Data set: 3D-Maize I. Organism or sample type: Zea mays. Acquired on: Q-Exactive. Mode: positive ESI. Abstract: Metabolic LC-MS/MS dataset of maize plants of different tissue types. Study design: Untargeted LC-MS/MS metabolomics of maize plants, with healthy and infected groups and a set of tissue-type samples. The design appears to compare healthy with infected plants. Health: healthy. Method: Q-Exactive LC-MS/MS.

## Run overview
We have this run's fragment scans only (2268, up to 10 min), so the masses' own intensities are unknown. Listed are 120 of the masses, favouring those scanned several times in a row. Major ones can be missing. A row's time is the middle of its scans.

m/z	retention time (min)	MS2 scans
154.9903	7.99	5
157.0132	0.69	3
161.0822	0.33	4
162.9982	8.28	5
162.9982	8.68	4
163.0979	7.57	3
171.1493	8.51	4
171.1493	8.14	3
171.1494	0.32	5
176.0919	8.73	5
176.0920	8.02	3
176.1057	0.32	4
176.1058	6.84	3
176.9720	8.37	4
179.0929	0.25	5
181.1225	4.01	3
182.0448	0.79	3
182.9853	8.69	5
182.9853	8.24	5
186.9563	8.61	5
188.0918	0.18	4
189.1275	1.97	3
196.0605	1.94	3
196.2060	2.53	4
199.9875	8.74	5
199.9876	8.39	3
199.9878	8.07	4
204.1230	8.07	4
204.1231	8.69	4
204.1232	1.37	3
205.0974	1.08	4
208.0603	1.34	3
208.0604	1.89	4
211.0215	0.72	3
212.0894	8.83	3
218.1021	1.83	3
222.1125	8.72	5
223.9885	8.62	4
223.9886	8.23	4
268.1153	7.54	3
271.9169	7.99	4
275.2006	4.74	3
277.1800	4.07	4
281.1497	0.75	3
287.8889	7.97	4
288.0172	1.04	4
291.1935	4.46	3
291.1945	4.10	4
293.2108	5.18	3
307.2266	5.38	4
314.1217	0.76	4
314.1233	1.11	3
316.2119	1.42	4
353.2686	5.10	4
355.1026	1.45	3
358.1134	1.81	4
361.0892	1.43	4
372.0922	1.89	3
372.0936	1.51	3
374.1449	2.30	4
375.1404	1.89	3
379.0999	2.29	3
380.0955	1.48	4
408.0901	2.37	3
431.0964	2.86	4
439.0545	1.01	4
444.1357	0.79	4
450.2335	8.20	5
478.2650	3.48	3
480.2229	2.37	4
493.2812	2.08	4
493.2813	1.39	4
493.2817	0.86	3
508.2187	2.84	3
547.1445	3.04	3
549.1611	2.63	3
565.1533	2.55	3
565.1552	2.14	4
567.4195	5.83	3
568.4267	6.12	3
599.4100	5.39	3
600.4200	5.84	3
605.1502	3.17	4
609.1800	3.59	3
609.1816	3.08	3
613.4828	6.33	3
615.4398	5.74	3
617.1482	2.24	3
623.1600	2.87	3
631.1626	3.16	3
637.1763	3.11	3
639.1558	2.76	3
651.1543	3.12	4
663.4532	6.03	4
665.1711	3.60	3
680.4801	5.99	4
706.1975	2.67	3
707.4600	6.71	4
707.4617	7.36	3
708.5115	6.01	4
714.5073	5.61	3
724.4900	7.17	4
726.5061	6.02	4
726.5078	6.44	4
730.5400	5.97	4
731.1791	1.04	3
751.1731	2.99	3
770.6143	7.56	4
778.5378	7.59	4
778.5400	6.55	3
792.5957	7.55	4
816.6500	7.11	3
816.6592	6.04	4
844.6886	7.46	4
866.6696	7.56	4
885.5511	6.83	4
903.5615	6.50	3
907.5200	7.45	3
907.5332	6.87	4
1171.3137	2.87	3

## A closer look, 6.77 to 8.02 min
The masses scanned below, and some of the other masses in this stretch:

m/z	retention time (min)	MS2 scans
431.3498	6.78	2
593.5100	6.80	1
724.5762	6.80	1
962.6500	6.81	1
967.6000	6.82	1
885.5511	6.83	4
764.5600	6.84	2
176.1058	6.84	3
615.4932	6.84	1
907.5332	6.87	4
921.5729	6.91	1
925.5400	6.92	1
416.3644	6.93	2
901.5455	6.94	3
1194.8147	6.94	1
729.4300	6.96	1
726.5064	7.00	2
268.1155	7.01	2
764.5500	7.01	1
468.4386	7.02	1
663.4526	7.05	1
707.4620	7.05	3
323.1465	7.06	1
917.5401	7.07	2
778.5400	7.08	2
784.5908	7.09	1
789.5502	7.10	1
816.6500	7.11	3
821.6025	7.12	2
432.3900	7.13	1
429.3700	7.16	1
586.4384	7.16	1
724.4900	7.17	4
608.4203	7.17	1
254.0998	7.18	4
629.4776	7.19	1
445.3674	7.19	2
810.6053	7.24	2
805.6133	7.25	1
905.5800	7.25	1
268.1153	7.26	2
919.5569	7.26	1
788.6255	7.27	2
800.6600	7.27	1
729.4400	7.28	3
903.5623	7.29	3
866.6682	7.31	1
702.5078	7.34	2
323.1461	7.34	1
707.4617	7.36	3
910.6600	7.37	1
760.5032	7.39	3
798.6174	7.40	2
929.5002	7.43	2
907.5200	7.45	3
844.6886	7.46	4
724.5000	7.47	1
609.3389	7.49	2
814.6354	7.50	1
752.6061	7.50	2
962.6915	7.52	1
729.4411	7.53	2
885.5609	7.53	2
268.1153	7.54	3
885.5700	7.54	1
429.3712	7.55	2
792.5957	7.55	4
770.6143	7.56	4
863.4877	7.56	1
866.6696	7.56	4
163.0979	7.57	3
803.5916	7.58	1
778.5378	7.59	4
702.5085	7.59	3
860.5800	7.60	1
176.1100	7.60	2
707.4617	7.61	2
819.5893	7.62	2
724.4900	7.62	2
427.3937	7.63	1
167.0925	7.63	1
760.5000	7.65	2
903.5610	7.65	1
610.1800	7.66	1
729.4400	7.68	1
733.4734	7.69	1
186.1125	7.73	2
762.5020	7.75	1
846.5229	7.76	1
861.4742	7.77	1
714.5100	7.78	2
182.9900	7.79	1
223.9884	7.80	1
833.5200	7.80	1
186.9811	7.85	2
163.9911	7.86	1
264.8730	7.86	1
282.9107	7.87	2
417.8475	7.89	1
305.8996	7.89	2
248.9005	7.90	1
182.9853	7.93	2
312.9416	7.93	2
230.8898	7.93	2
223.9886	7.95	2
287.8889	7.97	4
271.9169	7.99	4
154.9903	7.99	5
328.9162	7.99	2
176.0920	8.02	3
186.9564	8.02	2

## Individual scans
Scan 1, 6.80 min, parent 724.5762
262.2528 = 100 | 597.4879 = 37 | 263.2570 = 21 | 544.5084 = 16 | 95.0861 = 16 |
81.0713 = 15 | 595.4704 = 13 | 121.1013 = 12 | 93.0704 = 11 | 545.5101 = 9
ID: Tentative: HexCer 18:2;O2/18:1 (C42H77NO8, [M+H]+). (hexosylceramide).
Assigned peaks:
  545.5101 C40H65+
  544.5084 C36H66NO2+
  262.2528 C18H32N+
  121.1013 C9H13+
  95.0861 C7H11+
  93.0704 C7H9+

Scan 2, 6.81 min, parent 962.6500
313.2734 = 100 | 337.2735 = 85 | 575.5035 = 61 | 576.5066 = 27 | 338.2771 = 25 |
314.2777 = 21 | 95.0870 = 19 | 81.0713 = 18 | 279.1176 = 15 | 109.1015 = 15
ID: Low-mass fragments fit 109.1015 C8H13+.

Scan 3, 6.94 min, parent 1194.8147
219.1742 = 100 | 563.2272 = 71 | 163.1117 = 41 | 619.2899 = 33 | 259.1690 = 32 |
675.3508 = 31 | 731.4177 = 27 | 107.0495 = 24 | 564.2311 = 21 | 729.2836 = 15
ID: Likely Antioxidant 1010, CC(C)(C)c1cc(CCC(=O)OCC(COC(=O)CCc2cc(C(C)(C)C)c(O)c(C(C)(C)C)c2)(COC(=O)CCc2cc(C(C)(C)C)c(O)c(C(C)(C)C)c2)COC(=O)CCc2cc(C(C)(C)C)c(O)c(C(C)(C)C)c2)cc(C(C)(C)C)c1O (C73H108O12, [M+NH4]+). This ion alone may not settle the call.
Assigned peaks:
  731.4177 C44H59O9+
  259.1690 C17H23O2+
  219.1742 C15H23O+
  163.1117 C11H15O+
  107.0495 C7H7O+ hydroxybenzyl

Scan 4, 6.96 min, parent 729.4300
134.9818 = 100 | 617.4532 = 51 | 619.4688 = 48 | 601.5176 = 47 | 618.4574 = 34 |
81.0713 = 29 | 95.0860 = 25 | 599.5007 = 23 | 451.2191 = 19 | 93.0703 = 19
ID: Low-mass fragments fit 95.0860 C7H11+, 93.0703 C7H9+.

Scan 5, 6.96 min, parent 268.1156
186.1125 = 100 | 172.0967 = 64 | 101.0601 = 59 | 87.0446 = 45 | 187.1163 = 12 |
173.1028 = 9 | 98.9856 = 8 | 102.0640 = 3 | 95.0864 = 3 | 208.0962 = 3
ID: C11H19NNaO5+; most likely C11H19NO5 as [M+Na]+. No structure assigned. Class: Carboxylic acids and derivatives. This ion alone may not settle the call.
Assigned peaks:
  186.1125 C9H16NO3+ (C2H3NaO2 lost)
  172.0967 C8H14NO3+ (C3H5NaO2 lost)
  101.0601 C5H9O2+
  87.0446 C4H7O2+

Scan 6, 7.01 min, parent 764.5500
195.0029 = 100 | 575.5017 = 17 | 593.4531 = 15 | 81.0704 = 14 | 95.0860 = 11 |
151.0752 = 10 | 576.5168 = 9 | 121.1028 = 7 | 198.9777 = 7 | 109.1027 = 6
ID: Low-mass fragments fit 95.0860 C7H11+, 81.0704 C6H9+.

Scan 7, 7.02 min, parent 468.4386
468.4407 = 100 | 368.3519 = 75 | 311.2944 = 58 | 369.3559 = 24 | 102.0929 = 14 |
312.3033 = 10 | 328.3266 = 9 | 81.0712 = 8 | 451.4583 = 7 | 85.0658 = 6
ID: Tentative composition C29H58NO3+. A better scan would help confirm this.
Assigned peaks:
  468.4407 C29H58NO3+ precursor
  368.3519 C23H46NO2+
  311.2944 C20H39O2+
  85.0658 C5H9O+
Structure candidates for C29H57NO3 [M+H]+, most likely first:
  CCCCCCCCCCCCCCCCCC(=O)OCCN1C(C)(C)CC(O)CC1(C)C, p=46%
  something else, p=54%

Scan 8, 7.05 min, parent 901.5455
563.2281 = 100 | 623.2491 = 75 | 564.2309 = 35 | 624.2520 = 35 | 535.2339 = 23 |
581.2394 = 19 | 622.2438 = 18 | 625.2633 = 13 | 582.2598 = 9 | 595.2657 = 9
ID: Tentative composition C55H73N4O7+.
Assigned peaks:
  623.2491 C35H35N4O7+
  622.2438 C35H34N4O7+•
  582.2598 C34H36N3O6+
  581.2394 C33H33N4O6+
  563.2281 C33H31N4O5+
  535.2339 C32H31N4O4+
Structure candidates for C55H72N4O7 [M+H]+, most likely first:
  C=CC1=C(C)C2=NC1=CC1=NC(=C(CC)C1=CO)C=c1[nH]c3c(c1C)C(=O)C(O)(C(=O)OC)C=3C1=NC(=C2)C(C)C1CCC(=O)OCC=C(C)CCCC(C)CCCC(C)CCCC(C)C, p=27%
  something else, p=73%

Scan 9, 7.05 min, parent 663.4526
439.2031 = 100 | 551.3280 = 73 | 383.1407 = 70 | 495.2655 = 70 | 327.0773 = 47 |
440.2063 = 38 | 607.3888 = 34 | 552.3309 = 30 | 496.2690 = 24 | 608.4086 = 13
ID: Likely Tris(2,4-di-tert-butylphenyl)phosphate, CC(C)(C)c1ccc(OP(=O)(Oc2ccc(C(C)(C)C)cc2C(C)(C)C)Oc2ccc(C(C)(C)C)cc2C(C)(C)C)c(C(C)(C)C)c1 (C42H63O4P, [M+H]+). Class: Organic phosphoric acids and derivatives.
Assigned peaks:
  551.3280 C34H48O4P+
  495.2655 C30H40O4P+
  439.2031 C26H32O4P+
  383.1407 C22H24O4P+
Structure candidates for C42H63O4P [M+H]+, most likely first:
  Tris(2,4-di-tert-butylphenyl)phosphate, CC(C)(C)c1ccc(OP(=O)(Oc2ccc(C(C)(C)C)cc2C(C)(C)C)Oc2ccc(C(C)(C)C)cc2C(C)(C)C)c(C(C)(C)C)c1, p=81%
  something else, p=19%

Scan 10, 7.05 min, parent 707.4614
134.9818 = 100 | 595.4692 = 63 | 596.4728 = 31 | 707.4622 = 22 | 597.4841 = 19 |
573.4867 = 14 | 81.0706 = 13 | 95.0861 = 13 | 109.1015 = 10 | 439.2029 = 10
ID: C38H69NaO8P+; most likely C38H69O8P as [M+Na]+. No structure assigned. Class: Glycerophospholipids. A better scan would help confirm this.
Assigned peaks:
  707.4622 C38H69NaO8P+ precursor
  134.9818 CH5NaO4P+
  109.1015 C8H13+
  95.0861 C7H11+
  81.0706 C6H9+
Structure candidates for C38H69O8P [M+Na]+, most likely first:
  CCC=CCC=CCC=CCCCCCCCC(=O)OC(COC(=O)CCCCCCCCCCCCCCC)COP(=O)(O)OC, p=16%
  CCC=CCC=CCC=CCCCCCCCCCC(=O)OC(COC(=O)CCCCCCCCCCCCC)COP(=O)(O)OC, p=9%
  CCCCC=CCC=CCCCCCCCC(=O)OC(COC(=O)CCCCCCCC=CCCCCCCC)COP(=O)(O)OC, p=4%
  something else, p=71%

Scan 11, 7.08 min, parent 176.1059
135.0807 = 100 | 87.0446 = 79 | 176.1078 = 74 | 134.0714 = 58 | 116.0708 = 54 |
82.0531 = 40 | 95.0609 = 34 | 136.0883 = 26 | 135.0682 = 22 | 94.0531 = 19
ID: Tentative composition C11H14NO+.

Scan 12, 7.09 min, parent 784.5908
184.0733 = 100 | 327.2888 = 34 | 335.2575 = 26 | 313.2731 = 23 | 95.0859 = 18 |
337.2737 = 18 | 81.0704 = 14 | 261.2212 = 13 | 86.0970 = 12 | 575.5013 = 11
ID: Level 4: C44H82NO10+.
Assigned peaks:
  337.2737 C21H37O3+
  335.2575 C21H35O3+
  327.2888 C20H39O3+
  261.2212 C18H29O+
  95.0859 C7H11+
  86.0970 C5H12N+
  81.0704 C6H9+

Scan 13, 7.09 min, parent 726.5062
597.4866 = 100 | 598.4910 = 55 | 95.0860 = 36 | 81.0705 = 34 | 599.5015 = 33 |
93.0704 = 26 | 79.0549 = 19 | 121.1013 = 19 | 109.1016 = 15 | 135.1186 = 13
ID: Ion formula C40H73NO8P+; adduct and structure open. Class: Glycerophospholipids.
Assigned peaks:
  121.1013 C9H13+
  109.1016 C8H13+
  95.0860 C7H11+
  93.0704 C7H9+
  81.0705 C6H9+
  79.0549 C6H7+

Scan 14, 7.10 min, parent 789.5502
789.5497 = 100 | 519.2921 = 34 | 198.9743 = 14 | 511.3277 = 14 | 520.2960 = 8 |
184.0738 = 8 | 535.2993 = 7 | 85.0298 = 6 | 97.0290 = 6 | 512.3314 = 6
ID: Low-mass fragments fit 97.0290 C5H5O2+.

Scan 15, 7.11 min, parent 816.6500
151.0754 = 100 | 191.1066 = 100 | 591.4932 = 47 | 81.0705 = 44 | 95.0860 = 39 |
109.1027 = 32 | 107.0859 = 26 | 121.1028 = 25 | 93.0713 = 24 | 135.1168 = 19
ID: Low-mass fragments fit 135.1168 C10H15+, 107.0859 C8H11+, 95.0860 C7H11+, 81.0705 C6H9+.

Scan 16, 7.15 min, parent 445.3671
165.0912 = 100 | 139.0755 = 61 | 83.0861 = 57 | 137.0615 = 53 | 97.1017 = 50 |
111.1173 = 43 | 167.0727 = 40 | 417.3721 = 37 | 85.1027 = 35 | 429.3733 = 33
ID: Tentative composition C29H49O3+. A better scan would help confirm this.

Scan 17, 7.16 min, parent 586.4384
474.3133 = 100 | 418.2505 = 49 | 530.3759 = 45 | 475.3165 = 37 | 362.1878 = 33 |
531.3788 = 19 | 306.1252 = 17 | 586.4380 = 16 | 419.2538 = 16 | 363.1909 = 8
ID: C36H61NO3P+; most likely C36H60NO3P as [M+H]+. No structure assigned. Class: Benzene and substituted derivatives.
Assigned peaks:
  586.4380 C36H61NO3P+ precursor
  530.3759 C32H53NO3P+ (C4H8 lost)
  474.3133 C28H45NO3P+
  418.2505 C24H37NO3P+
  362.1878 C20H29NO3P+
  306.1252 C16H21NO3P+
Structure candidates for C36H60NO3P [M+H]+, most likely first:
  CCCCN(CCCC)P(=O)(Oc1ccc(C(C)(C)C)cc1C(C)(C)C)Oc1ccc(C(C)(C)C)cc1C(C)(C)C (in silico), p=11%
  CC(C)(C)c1cc(C(C)(C)C)c(OP(N)(=O)Oc2c(C(C)(C)C)cc(C(C)(C)C)cc2C(C)(C)C)c(C(C)(C)C)c1 (in silico), p=3%
  something else, p=86%

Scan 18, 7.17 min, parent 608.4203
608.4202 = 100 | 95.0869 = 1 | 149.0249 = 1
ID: Elutes with scan 17, and the two masses fit one molecule, C36H60NO3P, as [M+H]+ there and [M+Na]+ here. That would make the ion C36H60NNaO3P+.

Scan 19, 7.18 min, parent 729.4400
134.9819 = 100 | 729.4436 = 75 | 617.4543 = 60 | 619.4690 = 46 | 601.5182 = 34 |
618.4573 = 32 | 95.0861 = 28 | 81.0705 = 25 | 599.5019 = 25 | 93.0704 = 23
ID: Low-mass fragments fit 95.0861 C7H11+, 93.0704 C7H9+, 81.0705 C6H9+.

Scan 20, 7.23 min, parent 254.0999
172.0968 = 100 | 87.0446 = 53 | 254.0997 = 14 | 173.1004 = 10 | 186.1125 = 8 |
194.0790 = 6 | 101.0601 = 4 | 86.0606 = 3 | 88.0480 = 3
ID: [M+Na]+ of C10H17NO5; best candidate, uncertain: 2-[acetyl(2-acetyloxyethyl)amino]ethyl acetate, CC(=O)OCCN(CCOC(C)=O)C(C)=O. Class: Carboxylic acids and derivatives.
Assigned peaks:
  254.0997 C10H17NNaO5+ precursor
  194.0790 C8H13NNaO3+ (C2H4O2 lost)
  186.1125 C9H16NO3+ (CHNaO2 lost)
  172.0968 C8H14NO3+ (C2H3NaO2 lost)
  87.0446 C4H7O2+
Structure candidates for C10H17NO5 [M+Na]+, most likely first:
  2-[acetyl(2-acetyloxyethyl)amino]ethyl acetate, CC(=O)OCCN(CCOC(C)=O)C(C)=O, p=65%
  something else, p=35%

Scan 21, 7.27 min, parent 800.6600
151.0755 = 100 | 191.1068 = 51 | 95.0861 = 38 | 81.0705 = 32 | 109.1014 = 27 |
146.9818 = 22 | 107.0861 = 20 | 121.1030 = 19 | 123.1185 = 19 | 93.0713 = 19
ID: Low-mass fragments fit 109.1014 C8H13+, 107.0861 C8H11+, 95.0861 C7H11+, 81.0705 C6H9+.

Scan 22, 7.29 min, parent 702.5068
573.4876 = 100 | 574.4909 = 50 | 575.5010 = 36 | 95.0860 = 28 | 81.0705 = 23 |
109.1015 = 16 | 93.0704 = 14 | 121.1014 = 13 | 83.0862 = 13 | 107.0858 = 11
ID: Tentative composition C38H73NO8P+.
Assigned peaks:
  573.4876 C37H65O4+
  121.1014 C9H13+
  109.1015 C8H13+
  107.0858 C8H11+
  95.0860 C7H11+
  93.0704 C7H9+
  83.0862 C6H11+
  81.0705 C6H9+
Structure candidates for C38H69O8P [M+NH4]+, most likely first:
  CCC=CCC=CCC=CCCCCCCCC(=O)OC(COC(=O)CCCCCCCCCCCCCCC)COP(=O)(O)OC, p=13%
  something else, p=87%

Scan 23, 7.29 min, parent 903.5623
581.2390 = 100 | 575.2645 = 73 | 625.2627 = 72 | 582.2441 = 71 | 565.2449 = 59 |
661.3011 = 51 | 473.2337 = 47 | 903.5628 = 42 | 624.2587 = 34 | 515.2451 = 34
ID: C55H75N4O7+; most likely C55H74N4O7 as [M+H]+. No structure assigned. Class: Tetrapyrroles and derivatives. A better scan would help confirm this.
Assigned peaks:
  903.5628 C55H75N4O7+ precursor
  661.3011 C39H41N4O6+
  624.2587 C35H36N4O7+•
  581.2390 C33H33N4O6+
  565.2449 C33H33N4O5+
Structure candidates for C55H74N4O7 [M+H]+, most likely first:
  C=Cc1c(C)c2cc3nc(c4c5nc(cc6[nH]c(cc1[nH]2)c(C)c6CC)C(C)=C5C(=O)OC4(O)C(=O)OC)C(CCC(=O)OCC=C(C)CCCC(C)CCCC(C)CCCC(C)C)C3C, p=15%
  C=Cc1c(C)c2cc3nc(c4c5nc(cc6[nH]c(cc1[nH]2)c(C)c6CC)C(C)=C5C1(O)OOC41C(=O)OC)C(CCC(=O)OCC=C(C)CCCC(C)CCCC(C)CCCC(C)C)C3C, p=3%
  something else, p=82%

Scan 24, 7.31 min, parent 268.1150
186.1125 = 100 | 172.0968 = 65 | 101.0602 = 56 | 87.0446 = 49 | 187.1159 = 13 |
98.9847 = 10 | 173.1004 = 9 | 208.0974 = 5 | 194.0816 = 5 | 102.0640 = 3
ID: C11H19NNaO5+; most likely C11H19NO5 as [M+Na]+. No structure assigned. Class: Carboxylic acids and derivatives. This ion alone may not settle the call.
Assigned peaks:
  208.0974 C11H14NO3+
  194.0816 C10H12NO3+
  186.1125 C9H16NO3+ (C2H3NaO2 lost)
  172.0968 C8H14NO3+ (C3H5NaO2 lost)
  101.0602 C5H9O2+
  87.0446 C4H7O2+

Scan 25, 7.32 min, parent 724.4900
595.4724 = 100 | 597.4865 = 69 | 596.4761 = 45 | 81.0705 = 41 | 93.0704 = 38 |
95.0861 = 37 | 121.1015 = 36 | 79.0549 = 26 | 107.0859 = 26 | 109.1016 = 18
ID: Tentative composition C40H71NO8P+.
Assigned peaks:
  121.1015 C9H13+
  109.1016 C8H13+
  107.0859 C8H11+
  95.0861 C7H11+
  93.0704 C7H9+
  81.0705 C6H9+
  79.0549 C6H7+

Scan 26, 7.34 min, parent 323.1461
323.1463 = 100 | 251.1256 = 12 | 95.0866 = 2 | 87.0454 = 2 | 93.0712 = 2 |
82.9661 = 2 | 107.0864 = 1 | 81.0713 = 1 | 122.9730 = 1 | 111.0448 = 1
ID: Tentative composition C15H24NaO6+. A better scan would help confirm this.
Assigned peaks:
  323.1463 C15H24NaO6+ precursor
  251.1256 C12H20NaO4+ (C3H4O2 lost)
  111.0448 C6H7O2+
  107.0864 C8H11+
  95.0866 C7H11+
Structure candidates for C15H24O6 [M+Na]+, most likely first:
  2-[2-(2-prop-2-enoyloxypropoxy)propoxy]propyl prop-2-enoate, C=CC(=O)OCC(C)OCC(C)OCC(C)OC(=O)C=C, p=17%
  C=CC(=O)OC(C)COCC(C)OCC(C)OC(=O)C=C, p=4%
  something else, p=79%

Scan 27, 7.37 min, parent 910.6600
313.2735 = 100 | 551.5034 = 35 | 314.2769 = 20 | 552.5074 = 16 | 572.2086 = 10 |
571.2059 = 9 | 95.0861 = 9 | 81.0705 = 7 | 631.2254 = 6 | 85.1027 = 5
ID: Low-mass fragments fit 95.0861 C7H11+, 81.0705 C6H9+.

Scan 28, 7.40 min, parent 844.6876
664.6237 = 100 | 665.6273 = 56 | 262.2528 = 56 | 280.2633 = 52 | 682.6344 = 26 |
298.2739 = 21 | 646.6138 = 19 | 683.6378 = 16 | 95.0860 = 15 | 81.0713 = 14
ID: Tentatively the lipid HexCer 42:1;O4 (C48H93NO10, [M+H]+).
Assigned peaks:
  683.6378 C46H83O3+
  682.6344 C42H84NO5+
  665.6273 C46H81O2+
  664.6237 C42H82NO4+
  646.6138 C42H80NO3+
  298.2739 C18H36NO2+
  280.2633 C18H34NO+
  262.2528 C18H32N+
  95.0860 C7H11+

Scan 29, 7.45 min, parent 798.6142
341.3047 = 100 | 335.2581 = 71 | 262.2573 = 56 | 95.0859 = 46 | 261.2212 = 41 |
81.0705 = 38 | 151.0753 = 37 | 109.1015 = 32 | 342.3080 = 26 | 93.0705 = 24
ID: Tentative composition C44H85N3O7P+. This ion alone may not settle the call.
Assigned peaks:
  335.2581 C21H35O3+
  261.2212 C18H29O+
  151.0753 C9H11O2+
  109.1015 C8H13+
  95.0859 C7H11+
  93.0705 C7H9+
  81.0705 C6H9+

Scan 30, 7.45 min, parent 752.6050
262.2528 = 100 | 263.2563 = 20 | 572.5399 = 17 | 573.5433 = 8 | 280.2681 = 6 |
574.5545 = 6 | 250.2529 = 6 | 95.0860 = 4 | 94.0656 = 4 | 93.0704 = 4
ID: Tentative composition C44H82NO8+. Class: Sphingolipids.
Assigned peaks:
  572.5399 C38H70NO2+
  262.2528 C18H32N+
  250.2529 C17H32N+
  95.0860 C7H11+
  94.0656 C6H8N+

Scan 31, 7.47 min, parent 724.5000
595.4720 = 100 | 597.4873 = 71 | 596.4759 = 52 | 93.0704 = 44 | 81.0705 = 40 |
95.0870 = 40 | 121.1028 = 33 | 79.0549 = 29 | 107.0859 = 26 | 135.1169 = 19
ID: Low-mass fragments fit 135.1169 C10H15+, 107.0859 C8H11+, 93.0704 C7H9+, 81.0705 C6H9+, 79.0549 C6H7+.

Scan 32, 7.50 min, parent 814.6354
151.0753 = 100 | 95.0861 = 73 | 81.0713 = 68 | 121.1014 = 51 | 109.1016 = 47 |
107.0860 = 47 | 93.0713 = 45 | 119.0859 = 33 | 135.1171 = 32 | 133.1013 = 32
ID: Low-mass fragments fit 135.1171 C10H15+, 133.1013 C10H13+, 121.1014 C9H13+, 119.0859 C9H11+, 109.1016 C8H13+, 107.0860 C8H11+, 95.0861 C7H11+.

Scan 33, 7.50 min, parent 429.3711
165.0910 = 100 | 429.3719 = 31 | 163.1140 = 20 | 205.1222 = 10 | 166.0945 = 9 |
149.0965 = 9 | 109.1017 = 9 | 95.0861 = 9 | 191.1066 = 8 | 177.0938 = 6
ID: Tentative composition C29H49O2+. Class: Prenol lipids. A better scan would help confirm this.
Assigned peaks:
  429.3719 C29H49O2+ precursor
  205.1222 C13H17O2+
  191.1066 C12H15O2+
  165.0910 C10H13O2+
  149.0965 C10H13O+
  109.1017 C8H13+
  95.0861 C7H11+
Structure candidates, most likely first:
  Cc1c(C)c2c(c(C)c1O)CCC(C)(C=CCC(C)CCCC(C)CCCC(C)C)O2 as [M+H]+, p=10%
  Cc1c(C)c2c(c(C)c1O)CCC(C)(CCCC(C)CCCC(C)CCCC(C)(C)O)O2 as [M+H-H2O]+, p=5%
  13-hydroxy-alpha-tocopherol, Cc1c(C)c2c(c(C)c1O)CCC(C)(CCCC(C)CCCC(C)CCCC(C)CO)O2 as [M+H-H2O]+, p=3%
  something else, p=82%

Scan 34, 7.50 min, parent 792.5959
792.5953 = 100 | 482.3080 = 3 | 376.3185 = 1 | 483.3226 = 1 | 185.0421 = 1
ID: Tentative composition C44H83NNaO9+. A better scan would help confirm this.
Assigned peaks:
  792.5953 C44H83NNaO9+ precursor
  483.3226 C26H45NO7+•
  482.3080 C24H45NNaO7+
  376.3185 C22H43NNaO2+
  185.0421 C6H10NaO5+

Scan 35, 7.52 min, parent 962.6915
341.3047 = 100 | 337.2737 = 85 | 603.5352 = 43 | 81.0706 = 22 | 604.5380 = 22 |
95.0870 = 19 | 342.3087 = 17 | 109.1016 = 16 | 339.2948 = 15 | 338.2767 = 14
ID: Low-mass fragments fit 109.1016 C8H13+, 81.0706 C6H9+.

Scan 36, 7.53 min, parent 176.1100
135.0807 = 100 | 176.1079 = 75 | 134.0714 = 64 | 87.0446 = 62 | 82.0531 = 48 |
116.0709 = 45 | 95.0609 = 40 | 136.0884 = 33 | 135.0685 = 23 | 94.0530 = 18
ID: No annotation.

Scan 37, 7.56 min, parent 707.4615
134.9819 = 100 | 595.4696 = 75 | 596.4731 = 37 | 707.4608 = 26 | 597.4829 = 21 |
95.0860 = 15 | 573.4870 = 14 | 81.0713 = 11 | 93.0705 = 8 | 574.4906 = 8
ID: C38H69NaO8P+; most likely C38H69O8P as [M+Na]+. No structure assigned. A better scan would help confirm this.
Assigned peaks:
  707.4608 C38H69NaO8P+ precursor
  134.9819 CH5NaO4P+
  95.0860 C7H11+
  93.0705 C7H9+
Structure candidates for C38H69O8P [M+Na]+, most likely first:
  CCC=CCC=CCC=CCCCCCCCC(=O)OC(COC(=O)CCCCCCCCCCCCCCC)COP(=O)(O)OC, p=14%
  CCC=CCC=CCC=CCCCCCCCCCC(=O)OC(COC(=O)CCCCCCCCCCCCC)COP(=O)(O)OC, p=8%
  CCCCC=CCC=CCCCCCCCC(=O)OC(COC(=O)CCCCCCCC=CCCCCCCC)COP(=O)(O)OC, p=3%
  something else, p=75%

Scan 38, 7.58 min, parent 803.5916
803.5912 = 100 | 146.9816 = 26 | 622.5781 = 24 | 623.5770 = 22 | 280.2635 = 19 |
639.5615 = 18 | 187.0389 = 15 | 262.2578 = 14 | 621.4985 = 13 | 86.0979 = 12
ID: Tentative composition C43H84N2O9P+.
Assigned peaks:
  803.5912 C43H84N2O9P+ precursor
  639.5615 C38H76N2O3P+
  622.5781 C39H76NO4+
  280.2635 C18H34NO+
  187.0389 C11H7O3+

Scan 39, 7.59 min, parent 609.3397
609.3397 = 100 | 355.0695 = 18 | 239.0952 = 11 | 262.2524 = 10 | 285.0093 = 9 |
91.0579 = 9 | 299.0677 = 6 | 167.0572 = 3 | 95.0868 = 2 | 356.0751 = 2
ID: Reads as siloxane background ion. A better scan would help confirm this.

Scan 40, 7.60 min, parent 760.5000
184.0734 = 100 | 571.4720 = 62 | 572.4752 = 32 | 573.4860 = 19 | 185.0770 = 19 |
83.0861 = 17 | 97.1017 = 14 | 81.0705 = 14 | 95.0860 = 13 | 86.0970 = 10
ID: Low-mass fragments fit 97.1017 C7H13+, 95.0860 C7H11+, 86.0970 C5H12N+, 83.0861 C6H11+, 81.0705 C6H9+.

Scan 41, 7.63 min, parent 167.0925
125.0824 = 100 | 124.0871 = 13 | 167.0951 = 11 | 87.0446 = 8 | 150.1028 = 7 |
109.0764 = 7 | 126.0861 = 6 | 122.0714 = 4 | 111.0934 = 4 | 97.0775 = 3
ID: Tentative composition C7H11N4O+. This spectrum alone may not be enough to confirm it.
Assigned peaks:
  167.0951 C7H11N4O+ precursor
  125.0824 C5H9N4+ (C2H2O lost)
  124.0871 C6H10N3+ (HNCO lost)
  122.0714 C6H8N3+ (CH3NO lost)
  109.0764 C6H9N2+ (CH2N2O lost)
Structure candidates for C7H10N4O [M+H]+, most likely first:
  CC(=O)Nc1nc(C)nc(C)n1 (in silico), p=4%
  CC(=O)Nc1nnc(C)c(C)n1 (in silico), p=4%
  N-[6-(methylamino)pyrimidin-4-yl]acetamide, CNc1cc(NC(C)=O)ncn1, p=3%
  something else, p=89%

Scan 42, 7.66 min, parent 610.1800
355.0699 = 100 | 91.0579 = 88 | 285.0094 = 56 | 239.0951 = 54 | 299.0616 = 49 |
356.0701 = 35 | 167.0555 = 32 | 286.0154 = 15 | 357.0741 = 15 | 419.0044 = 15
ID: Reads as siloxane background ion.

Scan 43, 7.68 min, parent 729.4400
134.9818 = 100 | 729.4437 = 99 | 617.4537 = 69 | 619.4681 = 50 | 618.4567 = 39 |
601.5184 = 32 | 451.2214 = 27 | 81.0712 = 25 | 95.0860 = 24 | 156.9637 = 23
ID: Low-mass fragments fit 95.0860 C7H11+.

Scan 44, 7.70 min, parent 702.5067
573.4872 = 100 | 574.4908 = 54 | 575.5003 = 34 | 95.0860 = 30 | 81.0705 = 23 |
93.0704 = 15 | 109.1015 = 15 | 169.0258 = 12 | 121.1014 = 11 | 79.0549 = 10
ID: Tentative composition C38H73NO8P+.
Assigned peaks:
  573.4872 C37H65O4+
  169.0258 C4H10O5P+
  121.1014 C9H13+
  109.1015 C8H13+
  95.0860 C7H11+
  93.0704 C7H9+
  81.0705 C6H9+
  79.0549 C6H7+
Structure candidates for C38H69O8P [M+NH4]+, most likely first:
  CCC=CCC=CCC=CCCCCCCCC(=O)OC(COC(=O)CCCCCCCCCCCCCCC)COP(=O)(O)OC, p=13%
  something else, p=87%

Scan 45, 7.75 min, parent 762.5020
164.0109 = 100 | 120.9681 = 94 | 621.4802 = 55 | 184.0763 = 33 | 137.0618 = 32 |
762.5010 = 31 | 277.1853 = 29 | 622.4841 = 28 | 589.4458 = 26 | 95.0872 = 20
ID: Tentative composition C41H74NNaO8P+. Class: Glycerophospholipids.
Assigned peaks:
  762.5010 C41H74NNaO8P+ precursor
  184.0763 C12H10NO+
  120.9681 C2H2O4P+

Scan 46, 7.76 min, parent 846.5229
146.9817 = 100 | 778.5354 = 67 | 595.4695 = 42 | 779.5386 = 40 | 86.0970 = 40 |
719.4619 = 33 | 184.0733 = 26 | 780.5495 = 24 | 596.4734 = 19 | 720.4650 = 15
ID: Low-mass fragments fit 86.0970 C5H12N+.

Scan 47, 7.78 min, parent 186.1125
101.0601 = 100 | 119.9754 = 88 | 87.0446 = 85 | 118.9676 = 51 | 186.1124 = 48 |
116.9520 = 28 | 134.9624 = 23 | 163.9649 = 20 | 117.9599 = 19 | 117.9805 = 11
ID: Ion formula C9H16NO3+; adduct and structure open. A better scan would help confirm this. Much of the strong signal is not assigned to this ion.

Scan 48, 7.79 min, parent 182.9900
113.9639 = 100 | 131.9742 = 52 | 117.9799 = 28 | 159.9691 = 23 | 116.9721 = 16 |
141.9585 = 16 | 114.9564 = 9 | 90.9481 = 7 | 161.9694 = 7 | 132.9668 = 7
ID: Reads as inorganic or metal-containing ion.

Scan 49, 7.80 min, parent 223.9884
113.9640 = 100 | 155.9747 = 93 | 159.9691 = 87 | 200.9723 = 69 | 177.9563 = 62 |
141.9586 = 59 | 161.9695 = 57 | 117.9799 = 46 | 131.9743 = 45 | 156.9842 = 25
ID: Reads as inorganic or metal-containing ion.

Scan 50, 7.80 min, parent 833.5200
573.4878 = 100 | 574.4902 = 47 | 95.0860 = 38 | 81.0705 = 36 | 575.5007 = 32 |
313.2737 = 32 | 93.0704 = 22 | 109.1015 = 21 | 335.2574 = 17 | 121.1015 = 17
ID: Tentatively the lipid PI 34:3 (C43H77O13P, [M+H]+).
Assigned peaks:
  573.4878 C37H65O4+
  335.2574 C21H35O3+
  313.2737 C19H37O3+
  121.1015 C9H13+
  109.1015 C8H13+
  95.0860 C7H11+
  93.0704 C7H9+
  81.0705 C6H9+

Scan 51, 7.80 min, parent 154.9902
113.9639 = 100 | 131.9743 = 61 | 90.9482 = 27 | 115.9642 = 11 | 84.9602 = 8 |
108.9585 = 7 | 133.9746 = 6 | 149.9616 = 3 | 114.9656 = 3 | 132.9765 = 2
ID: Reads as inorganic or metal-containing ion.

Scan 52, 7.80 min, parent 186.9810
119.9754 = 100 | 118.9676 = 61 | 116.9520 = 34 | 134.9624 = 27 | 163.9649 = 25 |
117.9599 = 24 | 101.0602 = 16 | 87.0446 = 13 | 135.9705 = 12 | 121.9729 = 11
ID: Reads as inorganic or metal-containing ion.

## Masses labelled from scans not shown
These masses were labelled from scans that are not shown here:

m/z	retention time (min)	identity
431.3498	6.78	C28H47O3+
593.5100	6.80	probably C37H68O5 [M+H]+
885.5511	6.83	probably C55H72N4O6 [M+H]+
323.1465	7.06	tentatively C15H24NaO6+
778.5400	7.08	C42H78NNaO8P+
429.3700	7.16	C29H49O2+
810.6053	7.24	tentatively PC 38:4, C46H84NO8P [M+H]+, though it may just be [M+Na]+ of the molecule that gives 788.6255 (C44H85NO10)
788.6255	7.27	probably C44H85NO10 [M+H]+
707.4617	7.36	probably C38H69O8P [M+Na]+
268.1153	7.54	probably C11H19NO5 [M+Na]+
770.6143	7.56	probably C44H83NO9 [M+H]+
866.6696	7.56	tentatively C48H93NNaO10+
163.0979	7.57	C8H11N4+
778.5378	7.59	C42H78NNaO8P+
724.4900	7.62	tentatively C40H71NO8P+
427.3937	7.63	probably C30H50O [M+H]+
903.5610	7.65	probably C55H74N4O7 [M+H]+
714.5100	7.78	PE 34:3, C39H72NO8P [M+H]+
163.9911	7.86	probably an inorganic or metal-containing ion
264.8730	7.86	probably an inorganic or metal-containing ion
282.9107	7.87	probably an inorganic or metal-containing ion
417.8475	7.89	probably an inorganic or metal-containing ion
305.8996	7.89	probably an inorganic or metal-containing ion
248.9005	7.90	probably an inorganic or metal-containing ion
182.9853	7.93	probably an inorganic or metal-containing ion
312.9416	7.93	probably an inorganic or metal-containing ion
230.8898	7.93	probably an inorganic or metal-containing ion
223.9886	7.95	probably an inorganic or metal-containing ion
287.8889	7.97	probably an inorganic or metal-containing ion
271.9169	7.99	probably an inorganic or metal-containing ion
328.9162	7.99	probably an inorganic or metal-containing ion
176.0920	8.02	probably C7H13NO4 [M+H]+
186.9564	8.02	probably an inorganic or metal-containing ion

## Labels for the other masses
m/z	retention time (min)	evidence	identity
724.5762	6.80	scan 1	tentatively HexCer 18:2;O2/18:1 or an isomer, C42H77NO8 [M+H]+
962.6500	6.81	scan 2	unknown
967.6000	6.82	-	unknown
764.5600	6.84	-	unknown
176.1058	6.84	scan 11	tentatively C11H14NO+
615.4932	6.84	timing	probably [M+Na]+ of the molecule that gives 593.5100 (C37H68O5)
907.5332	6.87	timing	probably [M+Na]+ of the molecule that gives 885.5511 (C55H72N4O6)
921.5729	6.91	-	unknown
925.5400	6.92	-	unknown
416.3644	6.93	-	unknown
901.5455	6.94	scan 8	tentatively C55H73N4O7+
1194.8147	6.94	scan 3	likely Antioxidant 1010, C73H108O12 [M+NH4]+, usually a lab contaminant
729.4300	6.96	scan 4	unknown
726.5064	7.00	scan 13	C40H73NO8P+
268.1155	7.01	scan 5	probably C11H19NO5 [M+Na]+
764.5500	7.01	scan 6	unknown
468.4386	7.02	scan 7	tentatively C29H58NO3+
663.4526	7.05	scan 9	likely Tris(2,4-di-tert-butylphenyl)phosphate, C42H63O4P [M+H]+, usually a lab contaminant
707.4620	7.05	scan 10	probably C38H69O8P [M+Na]+
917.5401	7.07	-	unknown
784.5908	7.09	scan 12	C44H82NO10+
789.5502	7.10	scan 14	unknown
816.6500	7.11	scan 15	unknown
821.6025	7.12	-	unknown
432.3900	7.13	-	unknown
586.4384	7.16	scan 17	probably C36H60NO3P [M+H]+
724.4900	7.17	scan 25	tentatively C40H71NO8P+
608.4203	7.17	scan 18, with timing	probably [M+Na]+ of the molecule that gives 586.4384 (C36H60NO3P)
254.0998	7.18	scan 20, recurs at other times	tentatively 2-[acetyl(2-acetyloxyethyl)amino]ethyl acetate, C10H17NO5 [M+Na]+, usually a lab contaminant (perhaps background, or a peak's tail)
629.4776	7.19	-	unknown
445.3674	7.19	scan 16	tentatively C29H49O3+
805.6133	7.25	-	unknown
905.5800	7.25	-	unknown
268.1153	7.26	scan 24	probably C11H19NO5 [M+Na]+
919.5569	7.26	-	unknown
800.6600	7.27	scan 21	unknown
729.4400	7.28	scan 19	unknown
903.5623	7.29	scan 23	probably C55H74N4O7 [M+H]+
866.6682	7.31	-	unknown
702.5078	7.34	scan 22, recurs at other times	tentatively C38H73NO8P+ (perhaps background, or a peak's tail)
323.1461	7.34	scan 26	tentatively C15H24NaO6+
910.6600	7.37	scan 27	unknown
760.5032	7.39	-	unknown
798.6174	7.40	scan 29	tentatively C44H85N3O7P+
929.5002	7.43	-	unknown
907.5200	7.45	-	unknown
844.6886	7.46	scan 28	tentatively HexCer 42:1;O4, C48H93NO10 [M+H]+
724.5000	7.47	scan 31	unknown
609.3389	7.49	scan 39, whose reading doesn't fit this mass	unknown
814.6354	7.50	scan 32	unknown
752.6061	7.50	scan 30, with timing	probably [M+H-H2O]+ of the molecule that gives 770.6143 (C44H83NO9)
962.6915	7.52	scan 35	unknown
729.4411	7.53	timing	probably [M+2Na-H]+ of the molecule that gives 707.4617 (C38H69O8P)
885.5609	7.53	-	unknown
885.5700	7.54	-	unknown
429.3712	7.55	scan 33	tentatively C29H49O2+
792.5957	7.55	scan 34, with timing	probably [M+Na]+ of the molecule that gives 770.6143 (C44H83NO9)
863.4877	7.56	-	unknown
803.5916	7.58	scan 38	tentatively C43H84N2O9P+
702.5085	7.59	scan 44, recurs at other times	tentatively C38H73NO8P+ (perhaps background, or a peak's tail)
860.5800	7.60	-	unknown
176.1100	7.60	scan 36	unknown
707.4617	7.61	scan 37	probably C38H69O8P [M+Na]+
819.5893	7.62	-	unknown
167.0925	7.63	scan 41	tentatively C7H11N4O+
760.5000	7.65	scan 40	unknown
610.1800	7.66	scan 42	probably a siloxane background ion
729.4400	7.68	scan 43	unknown
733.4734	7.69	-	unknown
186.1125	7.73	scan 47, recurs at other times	probably C9H16NO3+ (the spectrum may be mixed) (perhaps background, or a peak's tail)
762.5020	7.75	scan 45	tentatively C41H74NNaO8P+
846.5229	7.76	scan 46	unknown
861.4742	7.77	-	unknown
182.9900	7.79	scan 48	probably an inorganic or metal-containing ion
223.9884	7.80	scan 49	probably an inorganic or metal-containing ion
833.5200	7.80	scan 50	tentatively PI 34:3, C43H77O13P [M+H]+
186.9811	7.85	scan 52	probably an inorganic or metal-containing ion
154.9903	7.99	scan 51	probably an inorganic or metal-containing ion

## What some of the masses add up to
- At 6.80 min, 2 masses probably come from one molecule, C37H68O5: 593.5100 [M+H]+ and 615.4932 [M+Na]+.
- At 6.83 min, 2 masses probably come from one molecule, C55H72N4O6: 885.5511 [M+H]+ and 907.5332 [M+Na]+.
- At 7.16 min, 2 masses probably come from one molecule, C36H60NO3P: 586.4384 [M+H]+ and 608.4203 [M+Na]+.
- At 7.56 min, 3 masses probably come from one molecule, C44H83NO9: 770.6143 [M+H]+, 792.5957 [M+Na]+ and 752.6061 [M+H-H2O]+.
- At 7.61 min, 2 masses probably come from one molecule, C38H69O8P: 707.4617 [M+Na]+ and 729.4411 [M+2Na-H]+.